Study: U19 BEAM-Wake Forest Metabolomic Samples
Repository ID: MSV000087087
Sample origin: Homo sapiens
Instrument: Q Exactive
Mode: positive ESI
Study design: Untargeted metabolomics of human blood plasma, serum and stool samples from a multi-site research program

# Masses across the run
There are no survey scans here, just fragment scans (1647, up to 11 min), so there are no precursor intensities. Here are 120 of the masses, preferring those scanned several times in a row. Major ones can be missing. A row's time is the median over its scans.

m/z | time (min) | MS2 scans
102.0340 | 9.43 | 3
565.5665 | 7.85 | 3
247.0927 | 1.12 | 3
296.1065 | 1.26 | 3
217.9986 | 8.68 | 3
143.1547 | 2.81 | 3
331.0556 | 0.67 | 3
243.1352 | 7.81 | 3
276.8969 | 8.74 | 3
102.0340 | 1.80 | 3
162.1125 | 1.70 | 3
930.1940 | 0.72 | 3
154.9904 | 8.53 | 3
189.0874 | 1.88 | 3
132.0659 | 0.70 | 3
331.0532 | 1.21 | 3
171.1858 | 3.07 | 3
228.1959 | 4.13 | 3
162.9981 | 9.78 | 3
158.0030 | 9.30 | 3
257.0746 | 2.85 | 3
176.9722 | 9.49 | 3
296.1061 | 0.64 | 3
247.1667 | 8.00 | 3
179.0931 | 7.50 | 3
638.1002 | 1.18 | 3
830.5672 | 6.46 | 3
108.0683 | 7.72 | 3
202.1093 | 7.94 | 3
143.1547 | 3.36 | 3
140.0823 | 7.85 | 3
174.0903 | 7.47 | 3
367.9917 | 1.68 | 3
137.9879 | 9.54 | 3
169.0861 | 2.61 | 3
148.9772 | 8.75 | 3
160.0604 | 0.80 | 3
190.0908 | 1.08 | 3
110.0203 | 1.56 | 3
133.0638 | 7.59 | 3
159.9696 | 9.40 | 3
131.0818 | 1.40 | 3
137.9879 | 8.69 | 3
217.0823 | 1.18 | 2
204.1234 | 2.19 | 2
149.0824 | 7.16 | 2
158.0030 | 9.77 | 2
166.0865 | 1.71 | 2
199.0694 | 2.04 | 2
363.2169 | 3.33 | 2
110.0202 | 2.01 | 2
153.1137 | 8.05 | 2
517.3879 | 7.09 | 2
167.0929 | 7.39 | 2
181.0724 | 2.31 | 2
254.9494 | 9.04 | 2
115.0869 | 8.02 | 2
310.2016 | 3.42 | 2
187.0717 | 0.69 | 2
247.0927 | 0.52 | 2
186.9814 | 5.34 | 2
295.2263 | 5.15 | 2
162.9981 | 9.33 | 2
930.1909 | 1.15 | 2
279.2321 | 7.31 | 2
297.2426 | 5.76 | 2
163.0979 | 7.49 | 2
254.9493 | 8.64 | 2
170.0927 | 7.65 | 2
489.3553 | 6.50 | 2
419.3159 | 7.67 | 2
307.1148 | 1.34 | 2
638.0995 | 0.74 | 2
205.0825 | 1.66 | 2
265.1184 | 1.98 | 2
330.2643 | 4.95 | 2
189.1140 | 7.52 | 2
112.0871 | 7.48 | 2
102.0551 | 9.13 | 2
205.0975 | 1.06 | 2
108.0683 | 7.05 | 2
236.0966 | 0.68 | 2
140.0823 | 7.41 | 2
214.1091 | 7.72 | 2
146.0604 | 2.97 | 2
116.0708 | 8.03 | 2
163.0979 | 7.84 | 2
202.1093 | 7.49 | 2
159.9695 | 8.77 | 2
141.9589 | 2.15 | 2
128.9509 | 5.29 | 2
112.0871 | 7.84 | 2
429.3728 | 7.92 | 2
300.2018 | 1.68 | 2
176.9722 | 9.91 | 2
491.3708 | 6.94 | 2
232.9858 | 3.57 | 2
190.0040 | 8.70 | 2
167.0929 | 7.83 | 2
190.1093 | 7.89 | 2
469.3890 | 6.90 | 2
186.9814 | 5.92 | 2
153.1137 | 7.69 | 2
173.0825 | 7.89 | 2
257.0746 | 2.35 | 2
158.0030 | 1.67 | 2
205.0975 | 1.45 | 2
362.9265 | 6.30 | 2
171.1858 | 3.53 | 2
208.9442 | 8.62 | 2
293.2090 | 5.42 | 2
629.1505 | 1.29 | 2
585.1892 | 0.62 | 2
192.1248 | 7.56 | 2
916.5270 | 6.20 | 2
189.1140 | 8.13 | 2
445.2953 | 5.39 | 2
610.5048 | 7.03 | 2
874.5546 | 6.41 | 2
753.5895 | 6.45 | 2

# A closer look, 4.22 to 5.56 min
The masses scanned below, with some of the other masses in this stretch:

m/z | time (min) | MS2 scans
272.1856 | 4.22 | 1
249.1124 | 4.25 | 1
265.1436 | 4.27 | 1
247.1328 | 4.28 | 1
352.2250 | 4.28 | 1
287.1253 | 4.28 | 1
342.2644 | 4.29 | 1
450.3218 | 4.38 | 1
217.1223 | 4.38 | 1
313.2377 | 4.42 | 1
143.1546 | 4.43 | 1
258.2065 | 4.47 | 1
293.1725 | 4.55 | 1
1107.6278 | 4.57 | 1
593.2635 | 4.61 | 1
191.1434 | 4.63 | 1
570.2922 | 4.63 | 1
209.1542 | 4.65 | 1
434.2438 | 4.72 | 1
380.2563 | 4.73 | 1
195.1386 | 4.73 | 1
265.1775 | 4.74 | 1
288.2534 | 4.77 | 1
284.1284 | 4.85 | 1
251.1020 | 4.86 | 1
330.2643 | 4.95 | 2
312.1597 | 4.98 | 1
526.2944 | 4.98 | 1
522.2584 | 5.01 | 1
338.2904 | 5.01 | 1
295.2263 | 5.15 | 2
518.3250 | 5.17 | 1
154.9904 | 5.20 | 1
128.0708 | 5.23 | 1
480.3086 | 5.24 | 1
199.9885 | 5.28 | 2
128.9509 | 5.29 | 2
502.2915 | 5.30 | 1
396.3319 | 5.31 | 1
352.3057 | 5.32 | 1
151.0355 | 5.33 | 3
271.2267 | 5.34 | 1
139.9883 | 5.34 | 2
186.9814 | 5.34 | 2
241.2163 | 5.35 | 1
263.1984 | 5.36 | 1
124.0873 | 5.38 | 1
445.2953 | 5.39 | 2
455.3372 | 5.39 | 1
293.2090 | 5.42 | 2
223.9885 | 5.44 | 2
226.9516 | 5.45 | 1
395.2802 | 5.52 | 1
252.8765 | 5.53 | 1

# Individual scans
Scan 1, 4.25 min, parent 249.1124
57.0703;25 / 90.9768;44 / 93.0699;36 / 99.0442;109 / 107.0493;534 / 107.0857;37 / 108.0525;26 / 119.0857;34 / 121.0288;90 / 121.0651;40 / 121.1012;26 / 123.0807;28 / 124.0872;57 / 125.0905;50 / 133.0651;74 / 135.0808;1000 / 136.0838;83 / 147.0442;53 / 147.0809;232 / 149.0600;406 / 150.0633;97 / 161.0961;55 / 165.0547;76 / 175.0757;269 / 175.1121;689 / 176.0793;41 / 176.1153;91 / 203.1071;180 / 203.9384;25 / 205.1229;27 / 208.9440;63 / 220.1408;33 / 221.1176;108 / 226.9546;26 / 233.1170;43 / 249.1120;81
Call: The ion is C14H17O4+.
Peak assignments:
- 99.0442 = C5H7O2+
- 107.0493 = C7H7O+
- 121.0288 = C7H5O2+
- 133.0651 = C9H9O+
- 135.0808 = C9H11O+
- 147.0442 = C9H7O2+
- 147.0809 = C10H11O+
- 149.0600 = C9H9O2+
- 161.0961 = C11H13O+ (loss of C3H4O3)
- 165.0547 = C9H9O3+ (loss of C5H8O)
- 175.0757 = C11H11O2+ (loss of C3H6O2)
- 175.1121 = C12H15O+ (loss of C2H2O3)
- 203.1071 = C13H15O2+ (loss of CH2O2)
- 221.1176 = C13H17O3+ (loss of CO)
- 249.1120 = C14H17O4+ (precursor)

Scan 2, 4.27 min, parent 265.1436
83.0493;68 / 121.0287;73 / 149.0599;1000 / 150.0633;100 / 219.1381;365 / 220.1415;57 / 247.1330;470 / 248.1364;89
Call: The ion is C15H21O4+. Likely class: Organooxygen compounds.
Peak assignments:
- 83.0493 = C5H7O+
- 121.0287 = C7H5O2+
- 149.0599 = C9H9O2+
- 219.1381 = C14H19O2+ (loss of CH2O2)
- 247.1330 = C15H19O3+ (loss of H2O)

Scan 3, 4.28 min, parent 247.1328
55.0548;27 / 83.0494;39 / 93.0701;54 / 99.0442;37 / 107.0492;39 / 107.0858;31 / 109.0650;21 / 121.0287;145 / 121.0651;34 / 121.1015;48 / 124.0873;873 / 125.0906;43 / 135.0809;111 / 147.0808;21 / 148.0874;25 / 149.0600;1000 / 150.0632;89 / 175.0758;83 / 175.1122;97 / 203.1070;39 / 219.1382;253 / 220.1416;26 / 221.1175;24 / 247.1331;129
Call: The ion is C15H19O3+. This ion alone may not settle the call.
Peak assignments:
- 93.0701 = C7H9+
- 121.0287 = C7H5O2+
- 121.1015 = C9H13+
- 135.0809 = C9H11O+
- 149.0600 = C9H9O2+ (loss of C6H10O)
- 175.0758 = C11H11O2+ (loss of C4H8O)
- 175.1122 = C12H15O+ (loss of C3H4O2)
- 219.1382 = C14H19O2+ (loss of CO)
- 247.1331 = C15H19O3+ (precursor)

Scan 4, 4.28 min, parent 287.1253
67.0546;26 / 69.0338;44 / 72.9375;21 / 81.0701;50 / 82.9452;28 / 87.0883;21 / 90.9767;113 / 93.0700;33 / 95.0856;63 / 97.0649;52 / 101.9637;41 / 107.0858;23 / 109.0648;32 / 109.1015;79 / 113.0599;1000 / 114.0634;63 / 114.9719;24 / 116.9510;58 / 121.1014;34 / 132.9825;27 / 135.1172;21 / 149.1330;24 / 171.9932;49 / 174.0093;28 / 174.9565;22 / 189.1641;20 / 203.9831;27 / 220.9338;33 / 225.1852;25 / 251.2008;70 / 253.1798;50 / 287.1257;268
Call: [M+Na]+ of C15H20O4; best candidate, uncertain: 5-(4-ethoxyphenyl)-3,3-dimethyl-5-oxopentanoic acid, CCOc1ccc(C(=O)CC(C)(C)CC(=O)O)cc1. Likely class: Organooxygen compounds. This ion alone may not settle the call.
Peak assignments:
- 69.0338 = C4H5O+
- 81.0701 = C6H9+
- 95.0856 = C7H11+
- 97.0649 = C6H9O+
- 109.1015 = C8H13+
- 113.0599 = C6H9O2+
- 287.1257 = C15H20NaO4+ (precursor)

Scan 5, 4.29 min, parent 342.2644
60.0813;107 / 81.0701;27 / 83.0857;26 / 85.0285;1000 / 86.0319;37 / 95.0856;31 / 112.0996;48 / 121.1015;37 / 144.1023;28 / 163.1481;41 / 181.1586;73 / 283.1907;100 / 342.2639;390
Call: CAR 12:1, C19H35NO4, [M+H]+; acylcarnitine by its class-specific fragments.
Peak assignments:
- 60.0813 = C3H10N+
- 85.0285 = C4H5O2+
- 163.1481 = C12H19+
- 181.1586 = C12H21O+
- 283.1907 = C16H27O4+ (loss of C3H9N)
- 342.2639 = C19H36NO4+ (precursor)

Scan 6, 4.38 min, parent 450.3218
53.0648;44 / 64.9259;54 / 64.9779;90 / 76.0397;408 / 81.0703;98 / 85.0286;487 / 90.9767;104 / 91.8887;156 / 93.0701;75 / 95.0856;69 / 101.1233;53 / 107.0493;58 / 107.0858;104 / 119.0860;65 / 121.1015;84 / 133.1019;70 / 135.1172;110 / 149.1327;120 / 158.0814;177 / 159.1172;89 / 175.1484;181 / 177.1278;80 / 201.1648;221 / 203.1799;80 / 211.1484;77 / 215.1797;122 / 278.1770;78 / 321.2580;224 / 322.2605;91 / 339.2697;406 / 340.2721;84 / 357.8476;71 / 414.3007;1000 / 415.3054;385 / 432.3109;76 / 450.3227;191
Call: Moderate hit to Glycoursodeoxycholic acid, C12CCC(C(C)CCC(=O)NCC(=O)O)C1(C)CCC1C2C(O)CC2CC(O)CCC21C; C26H43NO5 as [M+H]+. The formula is firmer than the structure. Ambiguous: glycodeoxycholic acid (CC(CCC(=O)NCC(=O)O)C1CCC2C3CCC4CC(O)CCC4(C)C3CC(O)C12C) fits too. Belongs to Lipids and lipid-like molecules > Steroids and steroid derivatives.
Peak assignments:
- 76.0397 = C2H6NO2+
- 81.0703 = C6H9+
- 93.0701 = C7H9+
- 95.0856 = C7H11+
- 107.0858 = C8H11+
- 119.0860 = C9H11+
- 121.1015 = C9H13+
- 133.1019 = C10H13+
- 135.1172 = C10H15+
- 149.1327 = C11H17+
- 158.0814 = C7H12NO3+
- 159.1172 = C12H15+
- 175.1484 = C13H19+
- 177.1278 = C12H17O+
- 201.1648 = C15H21+
- 203.1799 = C15H23+
- 211.1484 = C16H19+
- 215.1797 = C16H23+
- 321.2580 = C24H33+
- 339.2697 = C24H35O+
- 414.3007 = C26H40NO3+ (loss of 2 H2O)
- 432.3109 = C26H42NO4+ (loss of H2O)
- 450.3227 = C26H44NO5+ (precursor)

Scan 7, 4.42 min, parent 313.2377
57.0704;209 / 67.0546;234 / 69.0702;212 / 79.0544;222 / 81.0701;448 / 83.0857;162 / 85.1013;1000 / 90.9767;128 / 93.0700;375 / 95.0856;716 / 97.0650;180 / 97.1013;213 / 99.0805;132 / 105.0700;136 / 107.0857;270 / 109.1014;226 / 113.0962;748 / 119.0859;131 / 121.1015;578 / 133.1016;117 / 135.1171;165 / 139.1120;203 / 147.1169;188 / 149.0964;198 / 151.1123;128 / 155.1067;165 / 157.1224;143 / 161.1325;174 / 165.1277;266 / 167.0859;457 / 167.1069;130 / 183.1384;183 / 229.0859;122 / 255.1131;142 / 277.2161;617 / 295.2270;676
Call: The ion is C18H33O4+.
Possible structures for C18H32O4 [M+H]+ (probability):
- 0.13 10,12-dioxooctadecanoic acid, CCCCCCC(=O)CC(=O)CCCCCCCCC(=O)O
- 0.87 something else
Peak assignments:
- 57.0704 = C4H9+
- 67.0546 = C5H7+
- 69.0702 = C5H9+
- 79.0544 = C6H7+
- 81.0701 = C6H9+
- 83.0857 = C6H11+
- 85.1013 = C6H13+
- 93.0700 = C7H9+
- 95.0856 = C7H11+
- 97.0650 = C6H9O+
- 97.1013 = C7H13+
- 99.0805 = C6H11O+
- 105.0700 = C8H9+
- 107.0857 = C8H11+
- 109.1014 = C8H13+
- 113.0962 = C7H13O+
- 119.0859 = C9H11+
- 121.1015 = C9H13+
- 133.1016 = C10H13+
- 135.1171 = C10H15+
- 139.1120 = C9H15O+
- 147.1169 = C11H15+
- 149.0964 = C10H13O+
- 151.1123 = C10H15O+
- 155.1067 = C9H15O2+
- 157.1224 = C9H17O2+
- 161.1325 = C12H17+
- 165.1277 = C11H17O+
- 167.1069 = C10H15O2+
- 183.1384 = C11H19O2+
- 277.2161 = C18H29O2+ (loss of 2 H2O)
- 295.2270 = C18H31O3+ (loss of H2O)

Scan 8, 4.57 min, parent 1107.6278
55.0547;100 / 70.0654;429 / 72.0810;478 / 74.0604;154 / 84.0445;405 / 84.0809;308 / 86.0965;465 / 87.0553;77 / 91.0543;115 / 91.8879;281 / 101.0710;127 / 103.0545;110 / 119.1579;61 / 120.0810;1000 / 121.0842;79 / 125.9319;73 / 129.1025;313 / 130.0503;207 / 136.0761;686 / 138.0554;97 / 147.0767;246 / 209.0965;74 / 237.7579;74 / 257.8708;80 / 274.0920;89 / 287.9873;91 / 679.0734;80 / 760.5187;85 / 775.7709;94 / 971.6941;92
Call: By mass alone: 147.0767 C5H11N2O3+, 138.0554 C7H8NO2+, 136.0761 C8H10NO+, 130.0503 C5H8NO3+, 129.1025 C6H13N2O+, 120.0810 C8H10N+, 103.0545 C8H7+, 101.0710 C4H9N2O+, 91.0543 C7H7+, 87.0553 C3H7N2O+, 86.0965 C5H12N+, 84.0809 C5H10N+, 84.0445 C4H6NO+, 74.0604 C3H8NO+, 72.0810 C4H10N+, 70.0654 C4H8N+, 55.0547 C4H7+.

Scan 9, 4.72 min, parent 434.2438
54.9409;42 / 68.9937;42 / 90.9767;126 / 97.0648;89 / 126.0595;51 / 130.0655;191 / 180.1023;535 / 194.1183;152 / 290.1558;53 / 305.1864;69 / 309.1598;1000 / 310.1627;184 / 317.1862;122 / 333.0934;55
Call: Tentative formulas, best first: C26H32N3O3+, score 0.70. Top candidate: [M+H]+ of C26H31N3O3. If C26H32N3O3+: assigned product ions: 317.1862 C18H25N2O3+, 309.1598 C19H21N2O2+, 305.1864 C17H25N2O3+, 194.1183 C11H16NO2+, 180.1023 C10H14NO2+, 130.0655 C9H8N+, 97.0648 C6H9O+.

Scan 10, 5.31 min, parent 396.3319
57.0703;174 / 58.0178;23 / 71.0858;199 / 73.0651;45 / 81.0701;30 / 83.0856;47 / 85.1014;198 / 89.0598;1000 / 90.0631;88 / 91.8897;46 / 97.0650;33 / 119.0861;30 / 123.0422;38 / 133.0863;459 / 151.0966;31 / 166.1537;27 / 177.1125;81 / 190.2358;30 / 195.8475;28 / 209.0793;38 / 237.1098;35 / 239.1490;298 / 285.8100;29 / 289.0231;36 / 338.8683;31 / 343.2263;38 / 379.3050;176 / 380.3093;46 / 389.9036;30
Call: [M+NH4]+ of C20H42O6; a weak lead is 2-[2-[2-[2-(2-decoxyethoxy)ethoxy]ethoxy]ethoxy]ethanol, CCCCCCCCCCOCCOCCOCCOCCOCCO or something close to it. Likely class: Organooxygen compounds.
Peak assignments:
- 57.0703 = C4H9+
- 71.0858 = C5H11+
- 73.0651 = C4H9O+
- 83.0856 = C6H11+
- 85.1014 = C6H13+
- 89.0598 = C4H9O2+
- 133.0863 = C6H13O3+
- 177.1125 = C8H17O4+
- 239.1490 = C10H23O6+
- 379.3050 = C20H43O6+ (loss of NH3)

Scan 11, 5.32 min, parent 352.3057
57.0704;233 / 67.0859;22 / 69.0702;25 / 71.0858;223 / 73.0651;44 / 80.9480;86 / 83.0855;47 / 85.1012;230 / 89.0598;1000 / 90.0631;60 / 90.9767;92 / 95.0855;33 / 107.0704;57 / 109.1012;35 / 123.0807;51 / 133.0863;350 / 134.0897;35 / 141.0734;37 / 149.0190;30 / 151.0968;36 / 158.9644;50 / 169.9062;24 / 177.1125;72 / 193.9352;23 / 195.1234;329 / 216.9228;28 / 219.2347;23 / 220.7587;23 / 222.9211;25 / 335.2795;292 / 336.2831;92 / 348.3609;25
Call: [M+NH4]+ of C18H38O5; a weak lead is 2-[2-[2-(2-decoxyethoxy)ethoxy]ethoxy]ethanol, CCCCCCCCCCOCCOCCOCCOCCO or something close to it. Likely class: Organooxygen compounds.
Peak assignments:
- 57.0704 = C4H9+
- 71.0858 = C5H11+
- 73.0651 = C4H9O+
- 83.0855 = C6H11+
- 85.1012 = C6H13+
- 107.0704 = C4H11O3+
- 123.0807 = C8H11O+
- 195.1234 = C8H19O5+
- 335.2795 = C18H39O5+ (loss of NH3)

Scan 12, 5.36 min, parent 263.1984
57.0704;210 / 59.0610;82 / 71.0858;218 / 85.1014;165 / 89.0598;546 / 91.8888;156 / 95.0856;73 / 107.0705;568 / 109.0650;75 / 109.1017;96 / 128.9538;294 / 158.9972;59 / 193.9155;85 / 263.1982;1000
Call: Ion C15H28NaO2+, likely [M+Na]+ of C15H28O2; structure open. This ion alone may not settle the call.
Peak assignments:
- 57.0704 = C4H9+
- 71.0858 = C5H11+
- 85.1014 = C6H13+
- 95.0856 = C7H11+
- 109.0650 = C7H9O+
- 109.1017 = C8H13+
- 263.1982 = C15H28NaO2+ (precursor)

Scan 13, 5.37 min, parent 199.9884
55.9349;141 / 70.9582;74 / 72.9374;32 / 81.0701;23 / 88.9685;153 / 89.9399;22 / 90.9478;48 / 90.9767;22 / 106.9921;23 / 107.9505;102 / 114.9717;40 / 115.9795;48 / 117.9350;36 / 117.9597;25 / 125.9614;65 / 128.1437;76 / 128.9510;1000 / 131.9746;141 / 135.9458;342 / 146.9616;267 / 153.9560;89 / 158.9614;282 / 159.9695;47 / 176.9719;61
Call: Likely inorganic or metal-containing ion.

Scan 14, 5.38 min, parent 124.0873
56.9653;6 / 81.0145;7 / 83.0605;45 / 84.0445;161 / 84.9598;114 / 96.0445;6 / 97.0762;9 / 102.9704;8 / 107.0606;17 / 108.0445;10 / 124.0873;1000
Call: Ion formula probably C6H10N3+. This spectrum alone may not be enough to confirm it.

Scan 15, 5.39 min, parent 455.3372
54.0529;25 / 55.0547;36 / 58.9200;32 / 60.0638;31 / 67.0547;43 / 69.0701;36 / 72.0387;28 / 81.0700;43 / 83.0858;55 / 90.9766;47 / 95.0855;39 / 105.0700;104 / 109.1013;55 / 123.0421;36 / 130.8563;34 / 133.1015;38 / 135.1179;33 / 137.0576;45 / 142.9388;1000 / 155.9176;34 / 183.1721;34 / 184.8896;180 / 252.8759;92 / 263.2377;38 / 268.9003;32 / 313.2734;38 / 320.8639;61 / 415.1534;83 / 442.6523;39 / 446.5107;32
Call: Ion formula probably C26H47O6+. This ion alone may not settle the call. Some main peaks are unassigned, so the spectrum may be mixed.

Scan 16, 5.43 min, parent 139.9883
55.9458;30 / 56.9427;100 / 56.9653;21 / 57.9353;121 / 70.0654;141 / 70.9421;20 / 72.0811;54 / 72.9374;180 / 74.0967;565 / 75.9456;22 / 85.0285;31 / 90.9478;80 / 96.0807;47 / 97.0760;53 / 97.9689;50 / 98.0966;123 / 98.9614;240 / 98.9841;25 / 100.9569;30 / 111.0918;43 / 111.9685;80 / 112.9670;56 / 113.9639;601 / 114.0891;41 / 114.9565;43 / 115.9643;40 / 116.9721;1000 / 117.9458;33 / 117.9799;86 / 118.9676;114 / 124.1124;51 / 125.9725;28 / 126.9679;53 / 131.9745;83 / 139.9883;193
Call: Likely inorganic or metal-containing ion.

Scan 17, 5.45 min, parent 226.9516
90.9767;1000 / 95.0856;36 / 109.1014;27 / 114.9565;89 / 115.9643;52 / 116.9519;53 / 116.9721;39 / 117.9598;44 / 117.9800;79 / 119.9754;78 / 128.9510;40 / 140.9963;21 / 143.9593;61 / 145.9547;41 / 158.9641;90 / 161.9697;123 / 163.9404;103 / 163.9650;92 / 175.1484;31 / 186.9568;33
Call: Likely salt cluster ion.

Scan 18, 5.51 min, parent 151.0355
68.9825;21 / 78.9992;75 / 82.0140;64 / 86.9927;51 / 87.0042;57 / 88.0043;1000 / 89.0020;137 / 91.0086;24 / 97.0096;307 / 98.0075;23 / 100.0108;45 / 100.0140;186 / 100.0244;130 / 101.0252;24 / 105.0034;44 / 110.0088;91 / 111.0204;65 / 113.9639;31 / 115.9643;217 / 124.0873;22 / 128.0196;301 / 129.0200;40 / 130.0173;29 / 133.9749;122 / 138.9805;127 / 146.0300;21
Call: Probably not a sample metabolite as such: magnesium adduct ion, MgC5H7N2O2+. This scan alone may not settle the call.

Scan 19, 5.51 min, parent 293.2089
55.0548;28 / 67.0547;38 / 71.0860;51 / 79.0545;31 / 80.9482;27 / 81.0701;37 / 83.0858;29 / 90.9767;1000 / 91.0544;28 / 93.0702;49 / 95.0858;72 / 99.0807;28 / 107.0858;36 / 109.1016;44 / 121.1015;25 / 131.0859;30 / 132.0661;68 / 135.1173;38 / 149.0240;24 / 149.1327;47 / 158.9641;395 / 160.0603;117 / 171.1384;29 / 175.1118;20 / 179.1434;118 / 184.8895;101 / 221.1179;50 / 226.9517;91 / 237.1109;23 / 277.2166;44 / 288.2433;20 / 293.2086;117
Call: By mass alone: 132.0661 C5H10NO3+, 95.0858 C7H11+, 71.0860 C5H11+.

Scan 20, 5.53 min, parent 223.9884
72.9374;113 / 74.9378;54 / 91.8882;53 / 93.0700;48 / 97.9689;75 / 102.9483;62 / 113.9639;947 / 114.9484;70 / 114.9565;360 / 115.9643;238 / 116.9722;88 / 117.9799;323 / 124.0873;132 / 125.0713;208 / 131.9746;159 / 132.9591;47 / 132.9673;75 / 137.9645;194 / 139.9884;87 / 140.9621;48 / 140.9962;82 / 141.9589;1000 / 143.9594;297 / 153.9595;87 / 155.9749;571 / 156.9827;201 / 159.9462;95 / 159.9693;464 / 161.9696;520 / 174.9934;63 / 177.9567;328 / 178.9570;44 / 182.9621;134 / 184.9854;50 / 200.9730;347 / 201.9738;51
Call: Likely inorganic or metal-containing ion.

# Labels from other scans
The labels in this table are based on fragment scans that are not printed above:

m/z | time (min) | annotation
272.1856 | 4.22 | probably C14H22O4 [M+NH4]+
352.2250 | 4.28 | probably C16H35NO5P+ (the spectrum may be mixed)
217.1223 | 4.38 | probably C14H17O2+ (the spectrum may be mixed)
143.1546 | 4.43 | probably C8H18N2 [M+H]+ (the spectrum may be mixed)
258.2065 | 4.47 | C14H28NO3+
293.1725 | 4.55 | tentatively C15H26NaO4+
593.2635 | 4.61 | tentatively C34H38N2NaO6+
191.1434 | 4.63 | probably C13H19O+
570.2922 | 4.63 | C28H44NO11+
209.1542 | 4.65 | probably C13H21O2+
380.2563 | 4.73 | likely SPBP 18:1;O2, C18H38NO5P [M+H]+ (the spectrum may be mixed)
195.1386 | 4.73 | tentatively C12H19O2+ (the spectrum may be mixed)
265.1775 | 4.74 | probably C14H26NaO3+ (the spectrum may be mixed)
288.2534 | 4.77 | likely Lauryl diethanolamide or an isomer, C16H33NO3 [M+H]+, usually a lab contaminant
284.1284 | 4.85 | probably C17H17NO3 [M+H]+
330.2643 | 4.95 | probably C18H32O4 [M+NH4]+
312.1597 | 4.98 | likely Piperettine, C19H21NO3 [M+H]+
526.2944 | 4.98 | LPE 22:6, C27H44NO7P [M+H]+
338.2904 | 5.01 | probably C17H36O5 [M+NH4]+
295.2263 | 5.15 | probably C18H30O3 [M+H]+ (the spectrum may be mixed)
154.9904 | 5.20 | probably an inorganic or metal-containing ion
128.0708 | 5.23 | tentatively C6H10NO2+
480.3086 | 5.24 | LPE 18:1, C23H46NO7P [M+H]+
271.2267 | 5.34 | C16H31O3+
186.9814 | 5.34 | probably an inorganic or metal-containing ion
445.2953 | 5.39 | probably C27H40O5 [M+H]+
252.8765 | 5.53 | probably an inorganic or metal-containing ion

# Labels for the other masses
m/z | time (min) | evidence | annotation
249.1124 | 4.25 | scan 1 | C14H17O4+
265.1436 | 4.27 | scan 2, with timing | probably [M+H]+ of the molecule that gives 287.1253 (C15H20O4)
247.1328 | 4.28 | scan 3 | probably C15H19O3+
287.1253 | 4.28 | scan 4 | tentatively 5-(4-ethoxyphenyl)-3,3-dimethyl-5-oxopentanoic acid, C15H20O4 [M+Na]+
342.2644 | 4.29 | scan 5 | CAR 12:1, C19H35NO4 [M+H]+
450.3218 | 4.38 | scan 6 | tentatively Glycoursodeoxycholic acid or an isomer, C26H43NO5 [M+H]+
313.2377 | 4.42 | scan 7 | C18H33O4+
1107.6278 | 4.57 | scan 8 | unknown
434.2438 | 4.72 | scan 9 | unknown
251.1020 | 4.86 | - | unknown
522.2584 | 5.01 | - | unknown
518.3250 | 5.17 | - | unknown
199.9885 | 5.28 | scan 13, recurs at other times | probably an inorganic or metal-containing ion (perhaps background, or a peak's tail)
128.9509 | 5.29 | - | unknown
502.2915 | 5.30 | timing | probably [M+Na]+ of the molecule that gives 480.3086 (LPE 18:1)
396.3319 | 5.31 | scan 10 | tentatively 2-[2-[2-[2-(2-decoxyethoxy)ethoxy]ethoxy]ethoxy]ethanol or an isomer, C20H42O6 [M+NH4]+, usually a lab contaminant
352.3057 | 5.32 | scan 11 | tentatively 2-[2-[2-(2-decoxyethoxy)ethoxy]ethoxy]ethanol or an isomer, C18H38O5 [M+NH4]+, usually a lab contaminant
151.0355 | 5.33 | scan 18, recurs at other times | probably a magnesium adduct ion (perhaps background, or a peak's tail)
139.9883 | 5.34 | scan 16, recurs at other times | probably an inorganic or metal-containing ion (perhaps background, or a peak's tail)
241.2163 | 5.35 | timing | probably [M+H]+ of the molecule that gives 263.1984 (C15H28O2)
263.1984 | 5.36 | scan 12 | probably C15H28O2 [M+Na]+
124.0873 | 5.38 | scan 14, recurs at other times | tentatively C6H10N3+ (perhaps background, or a peak's tail)
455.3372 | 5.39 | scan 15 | tentatively C26H47O6+ (the spectrum may be mixed)
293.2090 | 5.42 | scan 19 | unknown
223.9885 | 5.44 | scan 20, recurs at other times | probably an inorganic or metal-containing ion (perhaps background, or a peak's tail)
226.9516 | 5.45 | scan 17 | probably a salt cluster ion
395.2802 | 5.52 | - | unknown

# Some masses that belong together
- At 4.28 min, 2 masses probably come from one molecule, tentatively 5-(4-ethoxyphenyl)-3,3-dimethyl-5-oxopentanoic acid (C15H20O4): 287.1253 [M+Na]+ and 265.1436 [M+H]+.
- At 5.24 min, 2 masses probably come from one molecule, LPE 18:1 (C23H46NO7P): 480.3086 [M+H]+ and 502.2915 [M+Na]+.
- At 5.36 min, 2 masses probably come from one molecule, C15H28O2: 263.1984 [M+Na]+ and 241.2163 [M+H]+.